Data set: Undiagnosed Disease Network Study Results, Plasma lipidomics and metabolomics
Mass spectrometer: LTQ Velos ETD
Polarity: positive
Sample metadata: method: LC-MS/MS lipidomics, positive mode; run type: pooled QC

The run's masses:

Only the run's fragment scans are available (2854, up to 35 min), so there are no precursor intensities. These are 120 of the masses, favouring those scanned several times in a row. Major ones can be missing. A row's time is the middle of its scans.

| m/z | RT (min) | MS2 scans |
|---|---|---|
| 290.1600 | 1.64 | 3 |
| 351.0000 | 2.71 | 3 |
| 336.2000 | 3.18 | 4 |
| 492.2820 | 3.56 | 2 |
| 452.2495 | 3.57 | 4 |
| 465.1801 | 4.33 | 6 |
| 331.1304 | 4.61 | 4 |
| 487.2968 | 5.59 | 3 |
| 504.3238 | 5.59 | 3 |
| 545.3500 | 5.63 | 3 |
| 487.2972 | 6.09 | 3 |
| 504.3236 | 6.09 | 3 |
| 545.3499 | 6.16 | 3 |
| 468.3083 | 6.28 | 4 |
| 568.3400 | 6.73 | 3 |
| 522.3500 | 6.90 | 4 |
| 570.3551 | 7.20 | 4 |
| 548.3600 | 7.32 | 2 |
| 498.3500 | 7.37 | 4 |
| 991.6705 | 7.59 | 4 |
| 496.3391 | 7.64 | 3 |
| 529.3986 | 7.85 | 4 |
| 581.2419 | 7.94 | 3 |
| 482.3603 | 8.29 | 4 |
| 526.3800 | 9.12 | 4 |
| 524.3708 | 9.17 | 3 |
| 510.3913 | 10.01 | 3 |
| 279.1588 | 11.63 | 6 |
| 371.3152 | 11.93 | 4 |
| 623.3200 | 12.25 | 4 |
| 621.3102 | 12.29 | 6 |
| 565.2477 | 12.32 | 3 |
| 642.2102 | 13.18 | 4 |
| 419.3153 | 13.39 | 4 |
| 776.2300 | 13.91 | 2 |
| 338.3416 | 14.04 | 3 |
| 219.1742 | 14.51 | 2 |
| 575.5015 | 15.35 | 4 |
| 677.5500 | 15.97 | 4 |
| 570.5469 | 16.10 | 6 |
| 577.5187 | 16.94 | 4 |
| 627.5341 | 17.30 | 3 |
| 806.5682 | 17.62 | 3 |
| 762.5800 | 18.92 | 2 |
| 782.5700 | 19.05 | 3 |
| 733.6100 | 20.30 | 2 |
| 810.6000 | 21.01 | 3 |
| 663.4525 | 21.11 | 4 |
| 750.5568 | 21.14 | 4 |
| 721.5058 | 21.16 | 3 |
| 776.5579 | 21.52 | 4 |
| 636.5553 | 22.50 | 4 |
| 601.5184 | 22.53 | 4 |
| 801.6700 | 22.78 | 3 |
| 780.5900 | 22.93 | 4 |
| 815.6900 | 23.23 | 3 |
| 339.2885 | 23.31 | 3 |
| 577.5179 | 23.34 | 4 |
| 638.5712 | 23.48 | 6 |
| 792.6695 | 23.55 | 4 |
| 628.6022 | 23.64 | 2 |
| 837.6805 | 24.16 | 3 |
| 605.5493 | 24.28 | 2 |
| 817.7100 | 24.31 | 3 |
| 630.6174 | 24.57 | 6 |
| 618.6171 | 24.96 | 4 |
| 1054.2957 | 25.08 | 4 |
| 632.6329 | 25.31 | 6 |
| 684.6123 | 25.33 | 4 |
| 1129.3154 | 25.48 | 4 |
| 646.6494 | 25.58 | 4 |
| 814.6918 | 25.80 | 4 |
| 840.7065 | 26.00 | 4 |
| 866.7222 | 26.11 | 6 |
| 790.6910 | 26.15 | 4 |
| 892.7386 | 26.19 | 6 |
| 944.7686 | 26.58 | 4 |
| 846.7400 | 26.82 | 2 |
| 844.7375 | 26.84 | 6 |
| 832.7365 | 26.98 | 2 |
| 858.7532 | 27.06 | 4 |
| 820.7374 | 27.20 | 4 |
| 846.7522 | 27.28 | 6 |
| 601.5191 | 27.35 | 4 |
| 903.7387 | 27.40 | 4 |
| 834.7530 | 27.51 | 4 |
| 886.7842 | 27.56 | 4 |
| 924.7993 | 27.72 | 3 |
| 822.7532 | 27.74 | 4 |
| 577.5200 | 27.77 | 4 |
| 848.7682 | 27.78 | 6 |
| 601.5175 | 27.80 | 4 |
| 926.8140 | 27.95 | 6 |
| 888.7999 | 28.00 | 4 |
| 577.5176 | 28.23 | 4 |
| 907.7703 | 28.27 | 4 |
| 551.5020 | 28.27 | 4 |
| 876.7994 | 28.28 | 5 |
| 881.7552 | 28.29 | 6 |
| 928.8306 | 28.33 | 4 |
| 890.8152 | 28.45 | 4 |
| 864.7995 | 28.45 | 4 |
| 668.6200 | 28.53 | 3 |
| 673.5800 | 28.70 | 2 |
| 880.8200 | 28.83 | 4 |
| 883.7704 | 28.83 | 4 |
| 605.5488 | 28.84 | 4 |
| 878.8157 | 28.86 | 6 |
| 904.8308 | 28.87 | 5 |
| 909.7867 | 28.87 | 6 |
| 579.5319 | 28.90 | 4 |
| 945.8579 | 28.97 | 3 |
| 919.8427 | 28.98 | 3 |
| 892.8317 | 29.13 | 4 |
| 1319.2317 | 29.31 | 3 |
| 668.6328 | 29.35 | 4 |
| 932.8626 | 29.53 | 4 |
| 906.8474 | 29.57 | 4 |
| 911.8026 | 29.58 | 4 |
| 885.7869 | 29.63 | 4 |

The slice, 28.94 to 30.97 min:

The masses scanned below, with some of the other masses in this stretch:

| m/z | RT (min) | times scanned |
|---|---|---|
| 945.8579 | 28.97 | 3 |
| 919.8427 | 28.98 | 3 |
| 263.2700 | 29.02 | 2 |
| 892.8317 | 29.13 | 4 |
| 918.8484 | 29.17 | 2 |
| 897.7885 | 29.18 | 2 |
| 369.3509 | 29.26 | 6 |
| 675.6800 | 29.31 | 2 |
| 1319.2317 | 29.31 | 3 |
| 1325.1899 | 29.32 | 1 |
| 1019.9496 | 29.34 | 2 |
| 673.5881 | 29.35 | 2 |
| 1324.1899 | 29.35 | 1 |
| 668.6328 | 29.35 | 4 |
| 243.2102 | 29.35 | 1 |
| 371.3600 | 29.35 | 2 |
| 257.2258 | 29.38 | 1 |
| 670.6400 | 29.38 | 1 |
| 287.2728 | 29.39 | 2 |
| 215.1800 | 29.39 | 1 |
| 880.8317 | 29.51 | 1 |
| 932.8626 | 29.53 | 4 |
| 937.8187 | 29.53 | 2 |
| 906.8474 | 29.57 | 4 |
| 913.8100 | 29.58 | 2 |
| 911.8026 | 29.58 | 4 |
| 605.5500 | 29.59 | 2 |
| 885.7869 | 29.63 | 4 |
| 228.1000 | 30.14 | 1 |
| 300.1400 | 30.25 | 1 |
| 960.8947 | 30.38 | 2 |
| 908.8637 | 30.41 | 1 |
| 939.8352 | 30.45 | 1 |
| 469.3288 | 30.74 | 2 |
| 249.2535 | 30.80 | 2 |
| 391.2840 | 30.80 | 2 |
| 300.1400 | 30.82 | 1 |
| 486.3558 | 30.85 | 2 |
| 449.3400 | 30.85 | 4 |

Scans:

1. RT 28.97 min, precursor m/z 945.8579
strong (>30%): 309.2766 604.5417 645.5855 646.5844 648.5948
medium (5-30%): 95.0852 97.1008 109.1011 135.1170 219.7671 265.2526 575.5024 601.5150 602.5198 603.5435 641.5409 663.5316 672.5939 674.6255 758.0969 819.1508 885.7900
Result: Ion formula probably C59H113N2O6+. Another ion of the same compound would help confirm this. (p = 0.77).
Fragment ions: m/z 885.7900 C57H105O6+ (loss of C2H8N2); m/z 672.5939 C43H78NO4+; m/z 663.5316 C39H71N2O6+; m/z 648.5948 C41H78NO4+; m/z 604.5417 C39H72O4+•; m/z 601.5150 C34H69N2O6+; m/z 575.5024 C37H67O4+; m/z 265.2526 C18H33O+; m/z 135.1170 C10H15+; m/z 109.1011 C8H13+; m/z 97.1008 C7H13+; m/z 95.0852 C7H11+

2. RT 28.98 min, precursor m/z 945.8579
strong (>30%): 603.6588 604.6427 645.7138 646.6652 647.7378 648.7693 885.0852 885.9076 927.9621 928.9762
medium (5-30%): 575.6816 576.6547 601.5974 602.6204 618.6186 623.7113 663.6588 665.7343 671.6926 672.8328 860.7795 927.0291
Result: Ion formula probably C59H113N2O6+. Another ion of the same compound would help confirm this.

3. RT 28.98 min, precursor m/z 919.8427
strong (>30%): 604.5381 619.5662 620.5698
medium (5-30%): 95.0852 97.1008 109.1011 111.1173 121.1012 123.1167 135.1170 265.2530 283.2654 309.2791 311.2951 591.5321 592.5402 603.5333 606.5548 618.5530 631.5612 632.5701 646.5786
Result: Ion formula probably C57H111N2O6+. Another ion of the same compound would help confirm this. (p = 0.64).
Fragment ions: m/z 646.5786 C41H76NO4+; m/z 631.5612 C36H75N2O6+; m/z 619.5662 C40H75O4+; m/z 603.5333 C39H71O4+; m/z 591.5321 C33H71N2O6+; m/z 311.2951 C20H39O2+; m/z 309.2791 C20H37O2+; m/z 265.2530 C18H33O+; m/z 135.1170 C10H15+; m/z 123.1167 C9H15+; m/z 121.1012 C9H13+; m/z 111.1173 C8H15+; m/z 109.1011 C8H13+; m/z 97.1008 C7H13+; m/z 95.0852 C7H11+

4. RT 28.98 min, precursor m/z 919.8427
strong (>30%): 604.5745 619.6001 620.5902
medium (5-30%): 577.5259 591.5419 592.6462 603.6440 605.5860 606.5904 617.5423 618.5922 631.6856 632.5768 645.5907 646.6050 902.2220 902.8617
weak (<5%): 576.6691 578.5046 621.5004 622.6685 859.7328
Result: Ion formula probably C57H111N2O6+. Another ion of the same compound would help confirm this.

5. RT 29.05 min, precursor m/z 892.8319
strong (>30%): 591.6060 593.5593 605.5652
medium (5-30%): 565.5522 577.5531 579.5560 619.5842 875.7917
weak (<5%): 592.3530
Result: Composition C56H110NO6+; not identified further.

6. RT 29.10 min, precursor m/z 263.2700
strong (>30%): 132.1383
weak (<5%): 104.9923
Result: Ion formula probably C14H35N2O2+. (p = 0.74).
Fragment ions: m/z 132.1383 C7H18NO+

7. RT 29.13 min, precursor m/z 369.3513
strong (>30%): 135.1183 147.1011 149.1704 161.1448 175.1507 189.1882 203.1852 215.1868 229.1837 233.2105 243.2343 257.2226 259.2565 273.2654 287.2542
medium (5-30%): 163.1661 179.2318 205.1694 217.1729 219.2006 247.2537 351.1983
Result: Ion formula probably C27H45+. This scan alone may not settle the call. Much of the strong signal is not assigned to this ion.

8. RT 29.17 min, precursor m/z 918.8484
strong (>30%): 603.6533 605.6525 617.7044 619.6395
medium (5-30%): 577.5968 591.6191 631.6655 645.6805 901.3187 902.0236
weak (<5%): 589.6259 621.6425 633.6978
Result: Ion formula probably C58H112NO6+.

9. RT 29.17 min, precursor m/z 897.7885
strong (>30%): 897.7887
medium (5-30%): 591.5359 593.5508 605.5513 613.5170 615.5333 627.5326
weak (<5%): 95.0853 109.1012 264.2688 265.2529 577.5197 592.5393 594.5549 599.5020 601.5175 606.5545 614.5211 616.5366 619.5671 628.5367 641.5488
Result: Likely formula C56H106O6 ([M+Na]+, ion C56H106NaO6+). (p = 0.82). Likely class: Glycerolipids.
Fragment ions: m/z 897.7887 C56H106NaO6+ (precursor); m/z 641.5488 C40H74NaO4+; m/z 627.5326 C39H72NaO4+; m/z 619.5671 C40H75O4+; m/z 613.5170 C38H70NaO4+; m/z 605.5513 C39H73O4+; m/z 599.5020 C37H68NaO4+; m/z 593.5508 C38H73O4+; m/z 591.5359 C38H71O4+; m/z 577.5197 C37H69O4+; m/z 265.2529 C18H33O+; m/z 109.1012 C8H13+; m/z 95.0853 C7H11+

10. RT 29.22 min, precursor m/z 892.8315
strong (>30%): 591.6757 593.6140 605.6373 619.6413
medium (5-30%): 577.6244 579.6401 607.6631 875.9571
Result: Comes out with scan 9, and together they fit one molecule, C56H106O6, as [M+Na]+ there and [M+NH4]+ here. The ion is then C56H110NO6+.

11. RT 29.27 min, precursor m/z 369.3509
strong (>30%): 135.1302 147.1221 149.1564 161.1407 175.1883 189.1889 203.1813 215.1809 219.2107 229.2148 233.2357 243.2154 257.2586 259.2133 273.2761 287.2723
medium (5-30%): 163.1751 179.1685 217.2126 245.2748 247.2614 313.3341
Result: Ion formula probably C27H45+. This scan alone may not settle the call. Much of the strong signal is not assigned to this ion.

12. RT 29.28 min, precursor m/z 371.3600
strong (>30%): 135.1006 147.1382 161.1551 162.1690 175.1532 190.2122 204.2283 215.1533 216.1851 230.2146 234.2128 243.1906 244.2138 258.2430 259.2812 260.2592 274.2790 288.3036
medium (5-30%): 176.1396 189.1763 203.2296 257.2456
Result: Low-mass fragments fit 147.1382 C8H19O2+. Formula: undetermined. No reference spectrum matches.

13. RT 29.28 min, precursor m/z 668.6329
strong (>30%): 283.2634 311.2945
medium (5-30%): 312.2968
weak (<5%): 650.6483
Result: Ion formula probably C45H82NO2+. (p = 0.59).
Possible structures for C45H78O2 [M+NH4]+ (probability): CCCCCC=CCC=CCCCCCCCC(=O)OC1CCC2(C)C(CCC3C2CCC2(C)C(C(C)CCCC(C)C)CCC32)C1, p=0.28; CCCCCCC=CCCCCCCCC(=O)OC1CCC2(C)C(=CCC3C2CCC2(C)C(C(C)CCC(CC)C(C)C)CCC32)C1, p=0.11; CCCCCCCCCCCCCCCCC(=O)OC1CCC2(C)C(=CCC3C2CCC2(C)C(C(C)C=CC(C)C(C)C)CCC32)C1, p=0.06; something else, p=0.55
Fragment ions: m/z 311.2945 C20H39O2+; m/z 283.2634 C18H35O2+

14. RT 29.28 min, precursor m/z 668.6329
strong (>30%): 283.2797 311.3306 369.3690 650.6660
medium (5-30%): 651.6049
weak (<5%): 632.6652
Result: Ion formula probably C45H82NO2+. This scan alone may not settle the call.

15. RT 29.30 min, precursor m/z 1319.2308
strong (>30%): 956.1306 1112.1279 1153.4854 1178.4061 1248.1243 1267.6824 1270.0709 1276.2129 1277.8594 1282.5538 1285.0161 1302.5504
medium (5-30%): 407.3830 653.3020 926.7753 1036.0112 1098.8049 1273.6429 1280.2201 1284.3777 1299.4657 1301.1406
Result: Composition C90H160NO4+; not identified further. Another ion of the same compound would help confirm this. Much of the strong signal is not assigned to this ion.

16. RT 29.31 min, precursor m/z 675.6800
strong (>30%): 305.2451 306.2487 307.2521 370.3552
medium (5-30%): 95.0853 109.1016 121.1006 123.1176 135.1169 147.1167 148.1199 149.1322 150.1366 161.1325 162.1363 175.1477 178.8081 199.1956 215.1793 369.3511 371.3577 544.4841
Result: Low-mass fragments fit 161.1325 C12H17+, 149.1322 C11H17+, 147.1167 C11H15+, 135.1169 C10H15+, 121.1006 C9H13+, 109.1016 C8H13+, 95.0853 C7H11+. Formula: undetermined. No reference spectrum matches.

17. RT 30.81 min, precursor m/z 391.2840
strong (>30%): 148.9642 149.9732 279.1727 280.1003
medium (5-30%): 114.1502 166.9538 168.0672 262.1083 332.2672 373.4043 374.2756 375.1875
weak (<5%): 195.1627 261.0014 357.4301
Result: Composition C24H39O4+; not identified further. This scan alone may not settle the call. Much of the strong signal is not assigned to this ion.

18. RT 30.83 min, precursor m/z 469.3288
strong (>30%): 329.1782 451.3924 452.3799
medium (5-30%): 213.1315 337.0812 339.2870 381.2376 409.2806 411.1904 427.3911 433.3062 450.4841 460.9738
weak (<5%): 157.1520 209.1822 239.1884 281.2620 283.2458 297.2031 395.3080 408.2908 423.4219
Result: Ion formula probably C28H46NaO4+. Another ion of the same compound would help confirm this.

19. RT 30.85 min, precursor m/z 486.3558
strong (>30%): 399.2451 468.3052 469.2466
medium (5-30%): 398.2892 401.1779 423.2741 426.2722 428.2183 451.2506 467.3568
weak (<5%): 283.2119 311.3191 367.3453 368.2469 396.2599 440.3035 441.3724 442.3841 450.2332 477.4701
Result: Ion formula probably C30H48NO4+. This scan alone may not settle the call. Much of the strong signal is not assigned to this ion.

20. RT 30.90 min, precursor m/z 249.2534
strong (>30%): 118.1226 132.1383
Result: Low-mass fragments fit 132.1383 C7H18NO+, 118.1226 C6H16NO+. Formula: undetermined. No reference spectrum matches.

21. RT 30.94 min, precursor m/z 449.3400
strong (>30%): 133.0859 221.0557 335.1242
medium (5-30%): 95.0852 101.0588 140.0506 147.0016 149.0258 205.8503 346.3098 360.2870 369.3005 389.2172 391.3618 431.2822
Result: Low-mass fragments fit 133.0859 C6H13O3+, 95.0852 C7H11+. Possible markers: 133.0859 (polyethylene glycol unit). Formula: undetermined. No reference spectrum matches.

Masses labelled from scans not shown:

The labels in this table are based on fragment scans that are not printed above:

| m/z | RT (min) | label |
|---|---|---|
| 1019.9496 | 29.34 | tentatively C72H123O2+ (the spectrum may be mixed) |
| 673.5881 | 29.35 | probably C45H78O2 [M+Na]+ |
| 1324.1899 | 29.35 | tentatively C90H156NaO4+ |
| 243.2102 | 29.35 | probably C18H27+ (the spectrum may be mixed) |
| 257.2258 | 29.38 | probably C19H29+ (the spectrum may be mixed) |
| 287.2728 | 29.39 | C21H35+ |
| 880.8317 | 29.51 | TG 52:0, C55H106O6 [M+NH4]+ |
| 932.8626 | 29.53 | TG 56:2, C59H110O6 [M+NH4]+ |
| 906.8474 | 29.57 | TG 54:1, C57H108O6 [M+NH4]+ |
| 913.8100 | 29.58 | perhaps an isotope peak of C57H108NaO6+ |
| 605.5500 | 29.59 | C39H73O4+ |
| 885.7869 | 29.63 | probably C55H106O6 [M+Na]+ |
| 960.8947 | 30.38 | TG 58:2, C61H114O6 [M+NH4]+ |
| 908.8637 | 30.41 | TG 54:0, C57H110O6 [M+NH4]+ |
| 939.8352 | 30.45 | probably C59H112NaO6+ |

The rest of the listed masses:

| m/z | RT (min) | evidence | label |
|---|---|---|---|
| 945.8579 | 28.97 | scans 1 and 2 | tentatively C59H113N2O6+ |
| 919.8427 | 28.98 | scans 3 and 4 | tentatively C57H111N2O6+ |
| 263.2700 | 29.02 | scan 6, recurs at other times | tentatively C14H35N2O2+ (perhaps background, or a peak's tail) |
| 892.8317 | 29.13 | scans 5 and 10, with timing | probably [M+NH4]+ of the molecule that gives 897.7885 (C56H106O6) |
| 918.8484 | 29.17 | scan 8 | tentatively C58H112NO6+ |
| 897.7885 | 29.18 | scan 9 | probably C56H106O6 [M+Na]+ |
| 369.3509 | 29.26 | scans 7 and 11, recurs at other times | tentatively C27H45+ (the spectrum may be mixed) (perhaps background, or a peak's tail) |
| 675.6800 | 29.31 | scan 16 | unassigned |
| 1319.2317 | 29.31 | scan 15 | probably C90H160NO4+ (the spectrum may be mixed) |
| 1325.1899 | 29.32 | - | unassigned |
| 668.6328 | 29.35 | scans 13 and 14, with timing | probably [M+NH4]+ of the molecule that gives 673.5881 (C45H78O2) |
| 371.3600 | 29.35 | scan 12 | unassigned |
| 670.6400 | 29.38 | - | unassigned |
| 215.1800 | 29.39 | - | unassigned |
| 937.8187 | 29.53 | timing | probably [M+Na]+ of the molecule that gives 932.8626 (TG 56:2) |
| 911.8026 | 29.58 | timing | probably [M+Na]+ of the molecule that gives 906.8474 (TG 54:1) |
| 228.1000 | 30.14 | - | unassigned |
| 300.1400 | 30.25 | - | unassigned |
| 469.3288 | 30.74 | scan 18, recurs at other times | tentatively C28H46NaO4+ (perhaps background, or a peak's tail) |
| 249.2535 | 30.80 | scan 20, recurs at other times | unassigned (perhaps background, or a peak's tail) |
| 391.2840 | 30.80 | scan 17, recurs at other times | probably C24H39O4+ (the spectrum may be mixed) (perhaps background, or a peak's tail) |
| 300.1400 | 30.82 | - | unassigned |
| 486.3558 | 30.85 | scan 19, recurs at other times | tentatively C30H48NO4+ (the spectrum may be mixed) (perhaps background, or a peak's tail) |
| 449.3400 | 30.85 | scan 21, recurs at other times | unassigned (perhaps background, or a peak's tail) |

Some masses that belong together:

- At 29.18 min, 2 masses probably come from one molecule, C56H106O6: 897.7885 [M+Na]+ and 892.8317 [M+NH4]+.
- At 29.35 min, 2 masses probably come from one molecule, C45H78O2: 673.5881 [M+Na]+ and 668.6328 [M+NH4]+.
- At 29.53 min, 2 masses probably come from one molecule, TG 56:2 (C59H110O6): 932.8626 [M+NH4]+ and 937.8187 [M+Na]+.
- At 29.57 min, 2 masses probably come from one molecule, TG 54:1 (C57H108O6): 906.8474 [M+NH4]+ and 911.8026 [M+Na]+.